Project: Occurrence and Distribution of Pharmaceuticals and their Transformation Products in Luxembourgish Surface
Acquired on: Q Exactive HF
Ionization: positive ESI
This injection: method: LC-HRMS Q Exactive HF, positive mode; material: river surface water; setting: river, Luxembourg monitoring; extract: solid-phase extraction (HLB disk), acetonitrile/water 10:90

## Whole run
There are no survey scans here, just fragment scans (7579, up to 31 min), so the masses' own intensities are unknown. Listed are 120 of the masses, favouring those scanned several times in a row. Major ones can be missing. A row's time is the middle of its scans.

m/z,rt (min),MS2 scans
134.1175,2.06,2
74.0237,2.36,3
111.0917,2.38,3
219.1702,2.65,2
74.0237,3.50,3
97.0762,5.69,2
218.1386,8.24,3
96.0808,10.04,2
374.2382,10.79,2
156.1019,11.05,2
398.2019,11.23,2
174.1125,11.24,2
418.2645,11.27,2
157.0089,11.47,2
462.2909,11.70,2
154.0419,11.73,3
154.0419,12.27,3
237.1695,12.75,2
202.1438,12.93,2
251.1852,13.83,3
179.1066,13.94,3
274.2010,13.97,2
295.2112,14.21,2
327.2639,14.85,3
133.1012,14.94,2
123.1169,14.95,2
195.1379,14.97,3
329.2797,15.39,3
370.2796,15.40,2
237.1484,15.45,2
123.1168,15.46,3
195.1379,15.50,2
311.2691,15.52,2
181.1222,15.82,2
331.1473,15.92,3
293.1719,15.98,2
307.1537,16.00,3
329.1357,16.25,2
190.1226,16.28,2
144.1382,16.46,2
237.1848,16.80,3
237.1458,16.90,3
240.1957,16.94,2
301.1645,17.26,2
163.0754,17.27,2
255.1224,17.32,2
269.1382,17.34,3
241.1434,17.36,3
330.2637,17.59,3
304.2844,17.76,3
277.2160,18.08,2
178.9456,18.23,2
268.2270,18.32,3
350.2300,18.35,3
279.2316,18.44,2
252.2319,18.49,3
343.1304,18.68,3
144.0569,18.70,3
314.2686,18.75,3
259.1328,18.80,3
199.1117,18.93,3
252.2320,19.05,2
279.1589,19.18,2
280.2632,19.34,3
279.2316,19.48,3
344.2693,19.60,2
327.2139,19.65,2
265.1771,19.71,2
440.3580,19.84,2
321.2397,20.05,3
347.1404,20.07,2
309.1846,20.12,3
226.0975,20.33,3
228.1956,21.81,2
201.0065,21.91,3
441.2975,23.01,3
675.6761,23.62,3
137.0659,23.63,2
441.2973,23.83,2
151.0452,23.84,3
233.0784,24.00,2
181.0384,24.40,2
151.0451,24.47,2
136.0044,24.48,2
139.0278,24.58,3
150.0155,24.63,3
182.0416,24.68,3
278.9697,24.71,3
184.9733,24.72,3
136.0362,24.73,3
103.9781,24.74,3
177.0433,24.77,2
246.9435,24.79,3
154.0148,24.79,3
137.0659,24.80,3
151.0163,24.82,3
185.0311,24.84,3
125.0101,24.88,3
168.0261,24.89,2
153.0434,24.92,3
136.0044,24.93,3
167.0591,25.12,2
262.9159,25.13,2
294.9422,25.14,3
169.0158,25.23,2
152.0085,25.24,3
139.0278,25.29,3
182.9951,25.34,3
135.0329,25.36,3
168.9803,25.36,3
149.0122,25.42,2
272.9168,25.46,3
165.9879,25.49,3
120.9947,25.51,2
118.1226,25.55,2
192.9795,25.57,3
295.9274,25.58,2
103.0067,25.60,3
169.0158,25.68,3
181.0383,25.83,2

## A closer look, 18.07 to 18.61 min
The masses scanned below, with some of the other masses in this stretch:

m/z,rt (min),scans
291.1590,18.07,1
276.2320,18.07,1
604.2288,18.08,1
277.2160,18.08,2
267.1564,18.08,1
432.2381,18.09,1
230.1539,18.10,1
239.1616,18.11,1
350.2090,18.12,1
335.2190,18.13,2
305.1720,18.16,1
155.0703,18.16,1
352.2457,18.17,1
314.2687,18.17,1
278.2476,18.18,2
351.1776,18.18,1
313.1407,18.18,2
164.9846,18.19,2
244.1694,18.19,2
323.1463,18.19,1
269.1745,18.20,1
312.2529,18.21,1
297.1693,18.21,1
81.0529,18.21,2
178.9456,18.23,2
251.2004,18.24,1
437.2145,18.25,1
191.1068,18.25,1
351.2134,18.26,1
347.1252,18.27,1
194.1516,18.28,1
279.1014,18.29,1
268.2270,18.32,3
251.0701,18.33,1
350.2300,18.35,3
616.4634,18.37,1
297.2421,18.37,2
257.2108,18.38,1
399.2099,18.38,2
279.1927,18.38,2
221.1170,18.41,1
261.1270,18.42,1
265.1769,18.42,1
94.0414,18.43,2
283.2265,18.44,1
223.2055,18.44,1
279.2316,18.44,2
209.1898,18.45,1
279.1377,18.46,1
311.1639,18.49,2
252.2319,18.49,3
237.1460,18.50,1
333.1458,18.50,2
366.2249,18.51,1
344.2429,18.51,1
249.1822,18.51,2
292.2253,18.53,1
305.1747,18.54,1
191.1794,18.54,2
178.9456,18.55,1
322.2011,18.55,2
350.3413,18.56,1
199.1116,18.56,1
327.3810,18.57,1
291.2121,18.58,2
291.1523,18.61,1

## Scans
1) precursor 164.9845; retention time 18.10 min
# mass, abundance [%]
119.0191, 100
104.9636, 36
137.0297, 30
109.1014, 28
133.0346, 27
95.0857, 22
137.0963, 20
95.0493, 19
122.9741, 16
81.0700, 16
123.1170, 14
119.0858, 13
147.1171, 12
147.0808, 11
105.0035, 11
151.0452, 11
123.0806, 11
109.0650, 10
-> Losses from the precursor: C2H2O to 122.9741, C2H4O2 to 104.9636. No formula scored well. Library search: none.

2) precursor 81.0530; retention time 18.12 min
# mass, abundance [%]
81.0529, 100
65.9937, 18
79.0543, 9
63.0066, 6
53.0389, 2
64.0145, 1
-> Tentative composition C5H6N+. The selected precursor is its M+1 isotope peak.

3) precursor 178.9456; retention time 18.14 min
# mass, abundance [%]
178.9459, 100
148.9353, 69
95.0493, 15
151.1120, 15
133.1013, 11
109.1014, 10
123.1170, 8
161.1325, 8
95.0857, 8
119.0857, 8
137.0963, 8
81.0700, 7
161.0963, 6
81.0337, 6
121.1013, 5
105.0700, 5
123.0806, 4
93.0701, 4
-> Losses from the precursor: CH2O to 148.9353. No formula scored well. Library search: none.

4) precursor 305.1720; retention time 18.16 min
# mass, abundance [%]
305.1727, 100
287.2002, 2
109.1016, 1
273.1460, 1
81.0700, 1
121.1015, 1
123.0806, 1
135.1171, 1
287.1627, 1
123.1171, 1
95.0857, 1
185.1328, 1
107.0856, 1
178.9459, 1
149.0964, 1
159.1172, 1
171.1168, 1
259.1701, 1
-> Tentative composition C16H26NaO4+. (p = 0.58).
Peaks: m/z 81.0700 C6H9+ | m/z 95.0857 C7H11+ | m/z 107.0856 C8H11+ | m/z 109.1016 C8H13+ | m/z 121.1015 C9H13+ | m/z 123.0806 C8H11O+ | m/z 123.1171 C9H15+ | m/z 135.1171 C10H15+ | m/z 149.0964 C10H13O+ | m/z 159.1172 C12H15+ | m/z 171.1168 C13H15+ | m/z 185.1328 C14H17+ | m/z 273.1460 C15H22NaO3+ loss of CH4O | m/z 287.1627 C16H24NaO3+ loss of H2O | m/z 305.1727 C16H26NaO4+ precursor

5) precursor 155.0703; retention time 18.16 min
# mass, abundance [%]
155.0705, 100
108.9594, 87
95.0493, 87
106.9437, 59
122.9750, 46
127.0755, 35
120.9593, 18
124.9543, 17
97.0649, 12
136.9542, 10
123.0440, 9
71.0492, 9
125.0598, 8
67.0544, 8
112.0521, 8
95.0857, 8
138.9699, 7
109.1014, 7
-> Composition C8H11O3+; not identified further.

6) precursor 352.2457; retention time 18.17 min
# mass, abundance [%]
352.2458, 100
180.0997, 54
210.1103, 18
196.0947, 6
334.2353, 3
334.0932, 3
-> Tentative composition C18H35NNaO4+. Another ion of the same compound would help confirm this. (p = 0.76).
Peaks: m/z 180.0997 C8H15NNaO2+ | m/z 196.0947 C8H15NNaO3+ | m/z 210.1103 C9H17NNaO3+ | m/z 334.2353 C18H33NNaO3+ loss of H2O | m/z 352.2458 C18H35NNaO4+ precursor

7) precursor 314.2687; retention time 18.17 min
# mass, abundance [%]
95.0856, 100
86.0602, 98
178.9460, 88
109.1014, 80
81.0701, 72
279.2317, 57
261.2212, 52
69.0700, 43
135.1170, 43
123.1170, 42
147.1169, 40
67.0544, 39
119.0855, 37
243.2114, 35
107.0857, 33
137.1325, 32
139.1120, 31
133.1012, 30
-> Composition C18H36NO3+; not identified further. (p = 1.00).
Peaks: m/z 67.0544 C5H7+ | m/z 69.0700 C5H9+ | m/z 81.0701 C6H9+ | m/z 95.0856 C7H11+ | m/z 107.0857 C8H11+ | m/z 109.1014 C8H13+ | m/z 119.0855 C9H11+ | m/z 123.1170 C9H15+ | m/z 133.1012 C10H13+ | m/z 135.1170 C10H15+ | m/z 137.1325 C10H17+ | m/z 139.1120 C9H15O+ | m/z 147.1169 C11H15+ | m/z 243.2114 C18H27+ | m/z 261.2212 C18H29O+ loss of 2 H2O + NH3 | m/z 279.2317 C18H31O2+ loss of H2O + NH3

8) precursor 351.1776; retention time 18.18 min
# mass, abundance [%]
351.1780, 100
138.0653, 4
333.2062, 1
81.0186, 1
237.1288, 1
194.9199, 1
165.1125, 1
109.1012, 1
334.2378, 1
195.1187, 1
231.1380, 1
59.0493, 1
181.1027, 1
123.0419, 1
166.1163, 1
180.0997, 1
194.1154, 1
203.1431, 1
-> By mass alone: 109.1012 C8H13+, 59.0493 C3H7O+. No formula scored well. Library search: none.

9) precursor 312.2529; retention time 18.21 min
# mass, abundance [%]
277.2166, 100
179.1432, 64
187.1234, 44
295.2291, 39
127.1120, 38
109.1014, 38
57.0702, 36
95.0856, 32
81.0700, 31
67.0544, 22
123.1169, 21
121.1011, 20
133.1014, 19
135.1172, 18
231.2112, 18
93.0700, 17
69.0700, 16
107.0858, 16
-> Composition C18H34NO3+; not identified further. (p = 1.00).
Peaks: m/z 57.0702 C4H9+ | m/z 67.0544 C5H7+ | m/z 69.0700 C5H9+ | m/z 81.0700 C6H9+ | m/z 93.0700 C7H9+ | m/z 95.0856 C7H11+ | m/z 107.0858 C8H11+ | m/z 109.1014 C8H13+ | m/z 121.1011 C9H13+ | m/z 123.1169 C9H15+ | m/z 127.1120 C8H15O+ | m/z 133.1014 C10H13+ | m/z 135.1172 C10H15+ | m/z 179.1432 C12H19O+ | m/z 231.2112 C17H27+ | m/z 277.2166 C18H29O2+ loss of H2O + NH3

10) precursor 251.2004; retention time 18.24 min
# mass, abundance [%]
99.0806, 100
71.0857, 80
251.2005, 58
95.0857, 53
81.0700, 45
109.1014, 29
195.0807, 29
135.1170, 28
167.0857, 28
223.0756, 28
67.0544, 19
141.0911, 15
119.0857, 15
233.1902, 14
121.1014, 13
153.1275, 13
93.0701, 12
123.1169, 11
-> Composition C16H27O2+; not identified further. (p = 1.00).
Peaks: m/z 67.0544 C5H7+ | m/z 71.0857 C5H11+ | m/z 81.0700 C6H9+ | m/z 93.0701 C7H9+ | m/z 95.0857 C7H11+ | m/z 99.0806 C6H11O+ | m/z 109.1014 C8H13+ | m/z 119.0857 C9H11+ | m/z 121.1014 C9H13+ | m/z 123.1169 C9H15+ | m/z 135.1170 C10H15+ | m/z 141.0911 C8H13O2+ | m/z 153.1275 C10H17O+ loss of C6H10O | m/z 233.1902 C16H25O+ loss of H2O | m/z 251.2005 C16H27O2+ precursor

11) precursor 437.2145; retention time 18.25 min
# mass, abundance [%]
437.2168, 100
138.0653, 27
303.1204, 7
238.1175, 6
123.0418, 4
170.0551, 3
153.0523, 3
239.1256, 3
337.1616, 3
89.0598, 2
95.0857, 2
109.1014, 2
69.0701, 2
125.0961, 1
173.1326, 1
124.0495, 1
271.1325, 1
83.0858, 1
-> By mass alone: 109.1014 C8H13+, 95.0857 C7H11+, 89.0598 C4H9O2+, 69.0701 C5H9+. No formula scored well. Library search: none.

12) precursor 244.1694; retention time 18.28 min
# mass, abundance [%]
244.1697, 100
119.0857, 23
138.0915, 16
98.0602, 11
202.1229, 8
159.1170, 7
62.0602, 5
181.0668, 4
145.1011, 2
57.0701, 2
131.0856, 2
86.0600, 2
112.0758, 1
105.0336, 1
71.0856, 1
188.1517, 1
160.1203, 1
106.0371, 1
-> Composition C16H22NO+; not identified further. (p = 0.94).
Peaks: m/z 57.0701 C4H9+ | m/z 62.0602 C2H8NO+ | m/z 71.0856 C5H11+ | m/z 86.0600 C4H8NO+ | m/z 98.0602 C5H8NO+ | m/z 105.0336 C7H5O+ | m/z 112.0758 C6H10NO+ | m/z 119.0857 C9H11+ | m/z 131.0856 C10H11+ | m/z 138.0915 C8H12NO+ | m/z 145.1011 C11H13+ loss of C5H9NO | m/z 159.1170 C12H15+ loss of C4H7NO | m/z 202.1229 C13H16NO+ loss of C3H6 | m/z 244.1697 C16H22NO+ precursor

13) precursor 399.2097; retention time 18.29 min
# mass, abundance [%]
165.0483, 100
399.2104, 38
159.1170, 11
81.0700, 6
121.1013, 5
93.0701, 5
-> Tentative composition C23H31N2O2S+. (p = 0.69).
Peaks: m/z 81.0700 C6H9+ | m/z 93.0701 C7H9+ | m/z 121.1013 C9H13+ | m/z 159.1170 C12H15+ | m/z 165.0483 C8H9N2S+ | m/z 399.2104 C23H31N2O2S+ precursor

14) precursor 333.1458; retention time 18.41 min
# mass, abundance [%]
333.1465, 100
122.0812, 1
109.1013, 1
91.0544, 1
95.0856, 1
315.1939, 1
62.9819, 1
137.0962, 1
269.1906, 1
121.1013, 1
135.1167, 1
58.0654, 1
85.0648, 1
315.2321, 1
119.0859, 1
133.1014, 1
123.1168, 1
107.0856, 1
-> Composition C20H22NaO3+; not identified further. Another ion of the same compound would help confirm this. (p = 0.96).
Peaks: m/z 85.0648 C5H9O+ | m/z 91.0544 C7H7+ | m/z 95.0856 C7H11+ | m/z 107.0856 C8H11+ | m/z 109.1013 C8H13+ | m/z 119.0859 C9H11+ | m/z 121.1013 C9H13+ | m/z 123.1168 C9H15+ | m/z 133.1014 C10H13+ | m/z 135.1167 C10H15+ | m/z 137.0962 C9H13O+ | m/z 333.1465 C20H22NaO3+ precursor

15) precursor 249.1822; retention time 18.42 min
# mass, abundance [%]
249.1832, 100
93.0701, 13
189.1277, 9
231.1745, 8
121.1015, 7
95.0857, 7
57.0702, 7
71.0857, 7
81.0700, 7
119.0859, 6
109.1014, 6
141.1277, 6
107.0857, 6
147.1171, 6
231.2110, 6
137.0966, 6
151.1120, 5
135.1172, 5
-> By mass alone: 141.1277 C9H17O+, 109.1014 C8H13+, 95.0857 C7H11+, 81.0700 C6H9+, 71.0857 C5H11+, 57.0702 C4H9+. No formula scored well. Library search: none.

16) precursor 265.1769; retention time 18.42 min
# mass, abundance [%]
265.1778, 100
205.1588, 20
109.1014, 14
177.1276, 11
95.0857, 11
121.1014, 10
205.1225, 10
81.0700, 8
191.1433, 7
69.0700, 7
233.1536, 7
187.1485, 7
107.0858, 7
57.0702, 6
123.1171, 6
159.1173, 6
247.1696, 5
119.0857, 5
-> Tentative composition C14H26NaO3+. Another ion of the same compound would help confirm this. (p = 0.77).
Peaks: m/z 57.0702 C4H9+ | m/z 69.0700 C5H9+ | m/z 81.0700 C6H9+ | m/z 95.0857 C7H11+ | m/z 107.0858 C8H11+ | m/z 109.1014 C8H13+ | m/z 119.0857 C9H11+ | m/z 121.1014 C9H13+ | m/z 123.1171 C9H15+ | m/z 159.1173 C12H15+ | m/z 177.1276 C12H17O+ | m/z 187.1485 C14H19+ | m/z 191.1433 C13H19O+ | m/z 205.1588 C14H21O+ | m/z 265.1778 C14H26NaO3+ precursor

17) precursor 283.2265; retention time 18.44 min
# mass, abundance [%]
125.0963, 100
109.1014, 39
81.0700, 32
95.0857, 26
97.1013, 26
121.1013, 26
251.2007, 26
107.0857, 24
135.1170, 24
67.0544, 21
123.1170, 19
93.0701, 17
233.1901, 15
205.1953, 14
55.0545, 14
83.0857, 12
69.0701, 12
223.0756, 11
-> A weak lead: FA 16:2;O methyl ester, C17H30O3, [M+H]+. (p = 0.81).
Peaks: m/z 55.0545 C4H7+ | m/z 67.0544 C5H7+ | m/z 69.0701 C5H9+ | m/z 81.0700 C6H9+ | m/z 83.0857 C6H11+ | m/z 93.0701 C7H9+ | m/z 95.0857 C7H11+ | m/z 97.1013 C7H13+ | m/z 107.0857 C8H11+ | m/z 109.1014 C8H13+ | m/z 121.1013 C9H13+ | m/z 123.1170 C9H15+ | m/z 125.0963 C8H13O+ | m/z 135.1170 C10H15+ | m/z 205.1953 C15H25+ loss of C2H6O3 | m/z 233.1901 C16H25O+ | m/z 251.2007 C16H27O2+ loss of CH4O

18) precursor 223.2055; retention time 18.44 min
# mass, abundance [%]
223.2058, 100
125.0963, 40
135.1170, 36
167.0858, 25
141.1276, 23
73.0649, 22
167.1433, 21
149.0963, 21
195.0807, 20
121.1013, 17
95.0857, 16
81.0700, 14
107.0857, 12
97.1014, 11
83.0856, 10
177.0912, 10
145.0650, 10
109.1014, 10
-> C15H27O+; most likely C15H26O as [M+H]+. No structure assigned. (p = 0.77).
Peaks: m/z 73.0649 C4H9O+ | m/z 81.0700 C6H9+ | m/z 83.0856 C6H11+ | m/z 95.0857 C7H11+ | m/z 97.1014 C7H13+ | m/z 107.0857 C8H11+ | m/z 109.1014 C8H13+ | m/z 121.1013 C9H13+ | m/z 125.0963 C8H13O+ loss of C7H14 | m/z 135.1170 C10H15+ loss of C5H12O | m/z 141.1276 C9H17O+ loss of C6H10 | m/z 167.1433 C11H19O+ loss of C4H8 | m/z 223.2058 C15H27O+ precursor

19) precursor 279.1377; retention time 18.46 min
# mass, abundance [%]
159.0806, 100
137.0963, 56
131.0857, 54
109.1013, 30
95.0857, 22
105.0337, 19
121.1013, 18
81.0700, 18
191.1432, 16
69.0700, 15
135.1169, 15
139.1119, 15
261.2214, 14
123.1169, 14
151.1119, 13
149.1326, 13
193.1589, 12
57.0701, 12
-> Tentative composition C19H19O2+. (p = 0.65).
Peaks: m/z 57.0701 C4H9+ | m/z 69.0700 C5H9+ | m/z 81.0700 C6H9+ | m/z 95.0857 C7H11+ | m/z 105.0337 C7H5O+ | m/z 109.1013 C8H13+ | m/z 121.1013 C9H13+ | m/z 131.0857 C10H11+ | m/z 137.0963 C9H13O+ | m/z 159.0806 C11H11O+

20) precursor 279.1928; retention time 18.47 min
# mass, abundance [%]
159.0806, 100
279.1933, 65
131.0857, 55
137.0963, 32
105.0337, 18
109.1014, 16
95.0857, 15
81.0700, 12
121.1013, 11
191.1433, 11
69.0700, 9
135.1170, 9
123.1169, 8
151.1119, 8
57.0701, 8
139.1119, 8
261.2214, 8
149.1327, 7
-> Tentative composition C15H28NaO3+. Another ion of the same compound would help confirm this. (p = 0.72).
Peaks: m/z 57.0701 C4H9+ | m/z 69.0700 C5H9+ | m/z 81.0700 C6H9+ | m/z 95.0857 C7H11+ | m/z 109.1014 C8H13+ | m/z 121.1013 C9H13+ | m/z 123.1169 C9H15+ | m/z 131.0857 C10H11+ | m/z 135.1170 C10H15+ | m/z 137.0963 C9H13O+ | m/z 139.1119 C9H15O+ | m/z 149.1327 C11H17+ | m/z 151.1119 C10H15O+ | m/z 191.1433 C13H19O+ | m/z 279.1933 C15H28NaO3+ precursor

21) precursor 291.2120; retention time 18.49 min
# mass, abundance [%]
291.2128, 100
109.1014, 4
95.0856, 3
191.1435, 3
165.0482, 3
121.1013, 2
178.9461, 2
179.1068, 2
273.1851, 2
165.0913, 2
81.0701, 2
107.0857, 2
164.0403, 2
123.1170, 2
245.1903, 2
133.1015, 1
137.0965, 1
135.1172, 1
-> By mass alone: 135.1172 C10H15+, 133.1015 C10H13+, 121.1013 C9H13+, 109.1014 C8H13+, 107.0857 C8H11+, 95.0856 C7H11+, 81.0701 C6H9+. No formula scored well. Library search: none.

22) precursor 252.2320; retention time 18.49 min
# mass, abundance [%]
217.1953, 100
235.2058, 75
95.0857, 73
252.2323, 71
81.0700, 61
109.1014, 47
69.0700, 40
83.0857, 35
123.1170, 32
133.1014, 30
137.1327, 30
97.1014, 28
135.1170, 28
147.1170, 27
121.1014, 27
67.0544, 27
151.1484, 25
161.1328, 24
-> C16H30NO+; most likely C16H29NO as [M+H]+. No structure assigned. (p = 0.81).
Peaks: m/z 67.0544 C5H7+ | m/z 69.0700 C5H9+ | m/z 81.0700 C6H9+ | m/z 83.0857 C6H11+ | m/z 95.0857 C7H11+ | m/z 97.1014 C7H13+ | m/z 109.1014 C8H13+ | m/z 121.1014 C9H13+ | m/z 123.1170 C9H15+ | m/z 133.1014 C10H13+ | m/z 135.1170 C10H15+ | m/z 137.1327 C10H17+ | m/z 151.1484 C11H19+ | m/z 217.1953 C16H25+ loss of H2O + NH3 | m/z 235.2058 C16H27O+ loss of NH3 | m/z 252.2323 C16H30NO+ precursor

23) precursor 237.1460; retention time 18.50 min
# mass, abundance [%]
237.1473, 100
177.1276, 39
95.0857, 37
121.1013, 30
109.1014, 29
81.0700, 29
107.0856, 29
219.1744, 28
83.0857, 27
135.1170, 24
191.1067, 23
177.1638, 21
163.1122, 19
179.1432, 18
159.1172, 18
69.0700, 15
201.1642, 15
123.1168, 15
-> Tentative composition C12H22NaO3+. The call may need more than this one scan. (p = 0.77).
Peaks: m/z 69.0700 C5H9+ | m/z 81.0700 C6H9+ | m/z 83.0857 C6H11+ | m/z 95.0857 C7H11+ | m/z 107.0856 C8H11+ | m/z 109.1014 C8H13+ | m/z 121.1013 C9H13+ | m/z 123.1168 C9H15+ | m/z 135.1170 C10H15+ | m/z 159.1172 C12H15+ | m/z 163.1122 C11H15O+ | m/z 177.1276 C12H17O+ | m/z 179.1432 C12H19O+ | m/z 237.1473 C12H22NaO3+ precursor

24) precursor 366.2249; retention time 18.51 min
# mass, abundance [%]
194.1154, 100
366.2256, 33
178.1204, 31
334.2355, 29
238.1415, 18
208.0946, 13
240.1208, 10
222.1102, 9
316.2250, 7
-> Tentative composition C18H33NNaO5+. Another ion of the same compound would help confirm this. (p = 0.72).
Peaks: m/z 178.1204 C9H17NNaO+ | m/z 194.1154 C9H17NNaO2+ | m/z 208.0946 C9H15NNaO3+ | m/z 222.1102 C10H17NNaO3+ | m/z 238.1415 C11H21NNaO3+ | m/z 240.1208 C10H19NNaO4+ | m/z 366.2256 C18H33NNaO5+ precursor

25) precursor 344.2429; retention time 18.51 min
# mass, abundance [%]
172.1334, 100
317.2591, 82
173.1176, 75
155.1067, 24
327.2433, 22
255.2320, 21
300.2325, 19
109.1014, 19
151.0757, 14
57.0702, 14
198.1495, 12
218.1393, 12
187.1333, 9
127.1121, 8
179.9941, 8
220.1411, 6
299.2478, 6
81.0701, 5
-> Tentative composition C18H34NO5+. This scan alone may not settle the call. (p = 0.77).
Peaks: m/z 57.0702 C4H9+ | m/z 81.0701 C6H9+ | m/z 109.1014 C8H13+ | m/z 127.1121 C8H15O+ | m/z 151.0757 C9H11O2+ | m/z 155.1067 C9H15O2+ | m/z 172.1334 C9H18NO2+ | m/z 173.1176 C9H17O3+ | m/z 187.1333 C10H19O3+ | m/z 198.1495 C11H20NO2+ | m/z 218.1393 C10H20NO4+ | m/z 255.2320 C16H31O2+ loss of C2H3NO3

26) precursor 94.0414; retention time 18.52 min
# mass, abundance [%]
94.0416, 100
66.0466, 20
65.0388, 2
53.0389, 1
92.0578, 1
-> Losses from the precursor: CO to 66.0466. By mass alone: 65.0388 C5H5+, 53.0389 C4H5+. No formula scored well. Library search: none.

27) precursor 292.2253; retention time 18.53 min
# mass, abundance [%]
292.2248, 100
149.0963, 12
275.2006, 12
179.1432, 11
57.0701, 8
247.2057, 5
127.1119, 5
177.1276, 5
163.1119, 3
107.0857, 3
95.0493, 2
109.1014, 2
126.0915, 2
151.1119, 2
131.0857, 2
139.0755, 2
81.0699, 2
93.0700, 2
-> By mass alone: 151.1119 C10H15O+, 127.1119 C8H15O+, 126.0915 C7H12NO+, 109.1014 C8H13+, 107.0857 C8H11+, 95.0493 C6H7O+, 93.0700 C7H9+, 81.0699 C6H9+, 57.0701 C4H9+. No formula scored well. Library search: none.

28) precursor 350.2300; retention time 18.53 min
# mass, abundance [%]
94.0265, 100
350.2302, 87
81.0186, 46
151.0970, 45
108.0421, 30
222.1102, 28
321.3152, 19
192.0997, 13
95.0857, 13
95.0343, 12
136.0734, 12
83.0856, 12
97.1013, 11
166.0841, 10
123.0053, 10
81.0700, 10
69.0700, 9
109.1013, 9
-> C18H33NNaO4+; most likely C18H33NO4 as [M+Na]+. No structure assigned. (p = 0.78).
Peaks: m/z 69.0700 C5H9+ | m/z 81.0700 C6H9+ | m/z 83.0856 C6H11+ | m/z 94.0265 C3H5NNaO+ | m/z 95.0343 C2H7O4+ | m/z 95.0857 C7H11+ | m/z 97.1013 C7H13+ | m/z 108.0421 C4H7NNaO+ | m/z 109.1013 C8H13+ | m/z 123.0053 C4H4NaO3+ | m/z 136.0734 C6H11NNaO+ | m/z 151.0970 C6H15O4+ | m/z 166.0841 C7H13NNaO2+ | m/z 192.0997 C9H15NNaO2+ | m/z 222.1102 C10H17NNaO3+ | m/z 350.2302 C18H33NNaO4+ precursor

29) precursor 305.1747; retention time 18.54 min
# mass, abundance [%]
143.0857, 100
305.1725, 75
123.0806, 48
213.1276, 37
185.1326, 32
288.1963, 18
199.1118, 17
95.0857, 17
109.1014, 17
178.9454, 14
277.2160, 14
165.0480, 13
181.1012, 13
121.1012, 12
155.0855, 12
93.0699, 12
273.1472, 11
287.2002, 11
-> C18H25O4+; most likely C18H24O4 as [M+H]+. No structure assigned. (p = 0.80).
Peaks: m/z 93.0699 C7H9+ | m/z 95.0857 C7H11+ | m/z 109.1014 C8H13+ | m/z 121.1012 C9H13+ | m/z 123.0806 C8H11O+ | m/z 143.0857 C11H11+ | m/z 155.0855 C12H11+ | m/z 185.1326 C14H17+ | m/z 199.1118 C14H15O+ | m/z 213.1276 C15H17O+ loss of C3H8O3 | m/z 305.1725 C18H25O4+ precursor

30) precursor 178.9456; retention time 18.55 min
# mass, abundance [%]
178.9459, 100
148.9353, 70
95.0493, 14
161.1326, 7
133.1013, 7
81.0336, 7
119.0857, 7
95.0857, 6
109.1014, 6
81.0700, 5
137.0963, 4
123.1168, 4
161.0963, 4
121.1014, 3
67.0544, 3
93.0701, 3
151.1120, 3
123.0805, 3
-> Losses from the precursor: CH2O to 148.9353. No formula scored well. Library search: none.

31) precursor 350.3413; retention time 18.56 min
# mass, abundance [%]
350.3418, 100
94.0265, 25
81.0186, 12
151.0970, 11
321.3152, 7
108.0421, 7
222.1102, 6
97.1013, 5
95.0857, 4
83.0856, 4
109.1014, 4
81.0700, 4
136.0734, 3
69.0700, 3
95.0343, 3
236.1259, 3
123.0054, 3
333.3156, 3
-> Losses from the precursor: NH3 to 333.3156. By mass alone: 109.1014 C8H13+, 97.1013 C7H13+, 95.0857 C7H11+, 83.0856 C6H11+, 81.0700 C6H9+, 69.0700 C5H9+. No formula scored well. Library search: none.

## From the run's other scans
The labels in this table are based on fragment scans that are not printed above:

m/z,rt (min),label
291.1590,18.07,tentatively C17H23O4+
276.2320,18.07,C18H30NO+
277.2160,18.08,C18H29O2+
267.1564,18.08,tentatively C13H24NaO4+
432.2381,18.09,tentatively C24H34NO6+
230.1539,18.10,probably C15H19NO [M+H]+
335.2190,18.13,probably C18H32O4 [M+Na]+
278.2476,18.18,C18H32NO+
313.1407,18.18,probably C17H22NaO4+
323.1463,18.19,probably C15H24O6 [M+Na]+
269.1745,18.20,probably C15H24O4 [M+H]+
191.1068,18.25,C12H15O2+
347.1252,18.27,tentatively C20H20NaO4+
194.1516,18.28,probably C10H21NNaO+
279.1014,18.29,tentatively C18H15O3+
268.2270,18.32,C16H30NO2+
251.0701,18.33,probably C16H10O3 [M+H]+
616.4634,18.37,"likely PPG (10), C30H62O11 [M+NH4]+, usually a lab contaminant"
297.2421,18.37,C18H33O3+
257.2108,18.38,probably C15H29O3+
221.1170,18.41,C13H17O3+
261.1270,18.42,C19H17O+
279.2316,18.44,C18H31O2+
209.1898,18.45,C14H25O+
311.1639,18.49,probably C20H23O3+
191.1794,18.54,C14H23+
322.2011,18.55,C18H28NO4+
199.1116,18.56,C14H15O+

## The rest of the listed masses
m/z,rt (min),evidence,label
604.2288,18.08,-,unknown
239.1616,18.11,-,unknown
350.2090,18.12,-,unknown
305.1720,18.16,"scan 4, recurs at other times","tentatively C16H26NaO4+ (perhaps background, or a peak's tail)"
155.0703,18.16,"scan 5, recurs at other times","probably C8H11O3+ (perhaps background, or a peak's tail)"
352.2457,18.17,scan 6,tentatively C18H35NNaO4+
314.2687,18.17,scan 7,C18H36NO3+
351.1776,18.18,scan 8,unknown
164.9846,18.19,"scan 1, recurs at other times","unknown (perhaps background, or a peak's tail)"
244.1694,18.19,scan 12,C16H22NO+
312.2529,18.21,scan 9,C18H34NO3+
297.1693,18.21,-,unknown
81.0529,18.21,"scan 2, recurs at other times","perhaps an isotope peak of C5H6N+ (perhaps background, or a peak's tail)"
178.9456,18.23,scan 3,unknown
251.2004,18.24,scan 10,C16H27O2+
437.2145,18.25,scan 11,unknown
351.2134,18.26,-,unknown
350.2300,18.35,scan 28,probably C18H33NO4 [M+Na]+
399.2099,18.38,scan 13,tentatively C23H31N2O2S+
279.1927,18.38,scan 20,tentatively C15H28NaO3+
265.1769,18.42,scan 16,tentatively C14H26NaO3+
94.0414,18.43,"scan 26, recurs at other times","unknown (perhaps background, or a peak's tail)"
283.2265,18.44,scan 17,"tentatively FA 16:2;O methyl ester, C17H30O3 [M+H]+"
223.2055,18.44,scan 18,probably C15H26O [M+H]+
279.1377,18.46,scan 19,tentatively C19H19O2+
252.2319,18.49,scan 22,probably C16H29NO [M+H]+
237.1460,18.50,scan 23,tentatively C12H22NaO3+
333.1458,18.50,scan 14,probably C20H22NaO3+
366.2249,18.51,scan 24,tentatively C18H33NNaO5+
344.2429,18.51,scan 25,tentatively C18H34NO5+
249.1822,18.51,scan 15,unknown
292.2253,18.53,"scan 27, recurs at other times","unknown (perhaps background, or a peak's tail)"
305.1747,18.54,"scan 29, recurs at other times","probably C18H24O4 [M+H]+ (perhaps background, or a peak's tail)"
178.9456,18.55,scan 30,unknown
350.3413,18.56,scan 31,unknown
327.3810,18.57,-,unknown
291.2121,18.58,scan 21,unknown
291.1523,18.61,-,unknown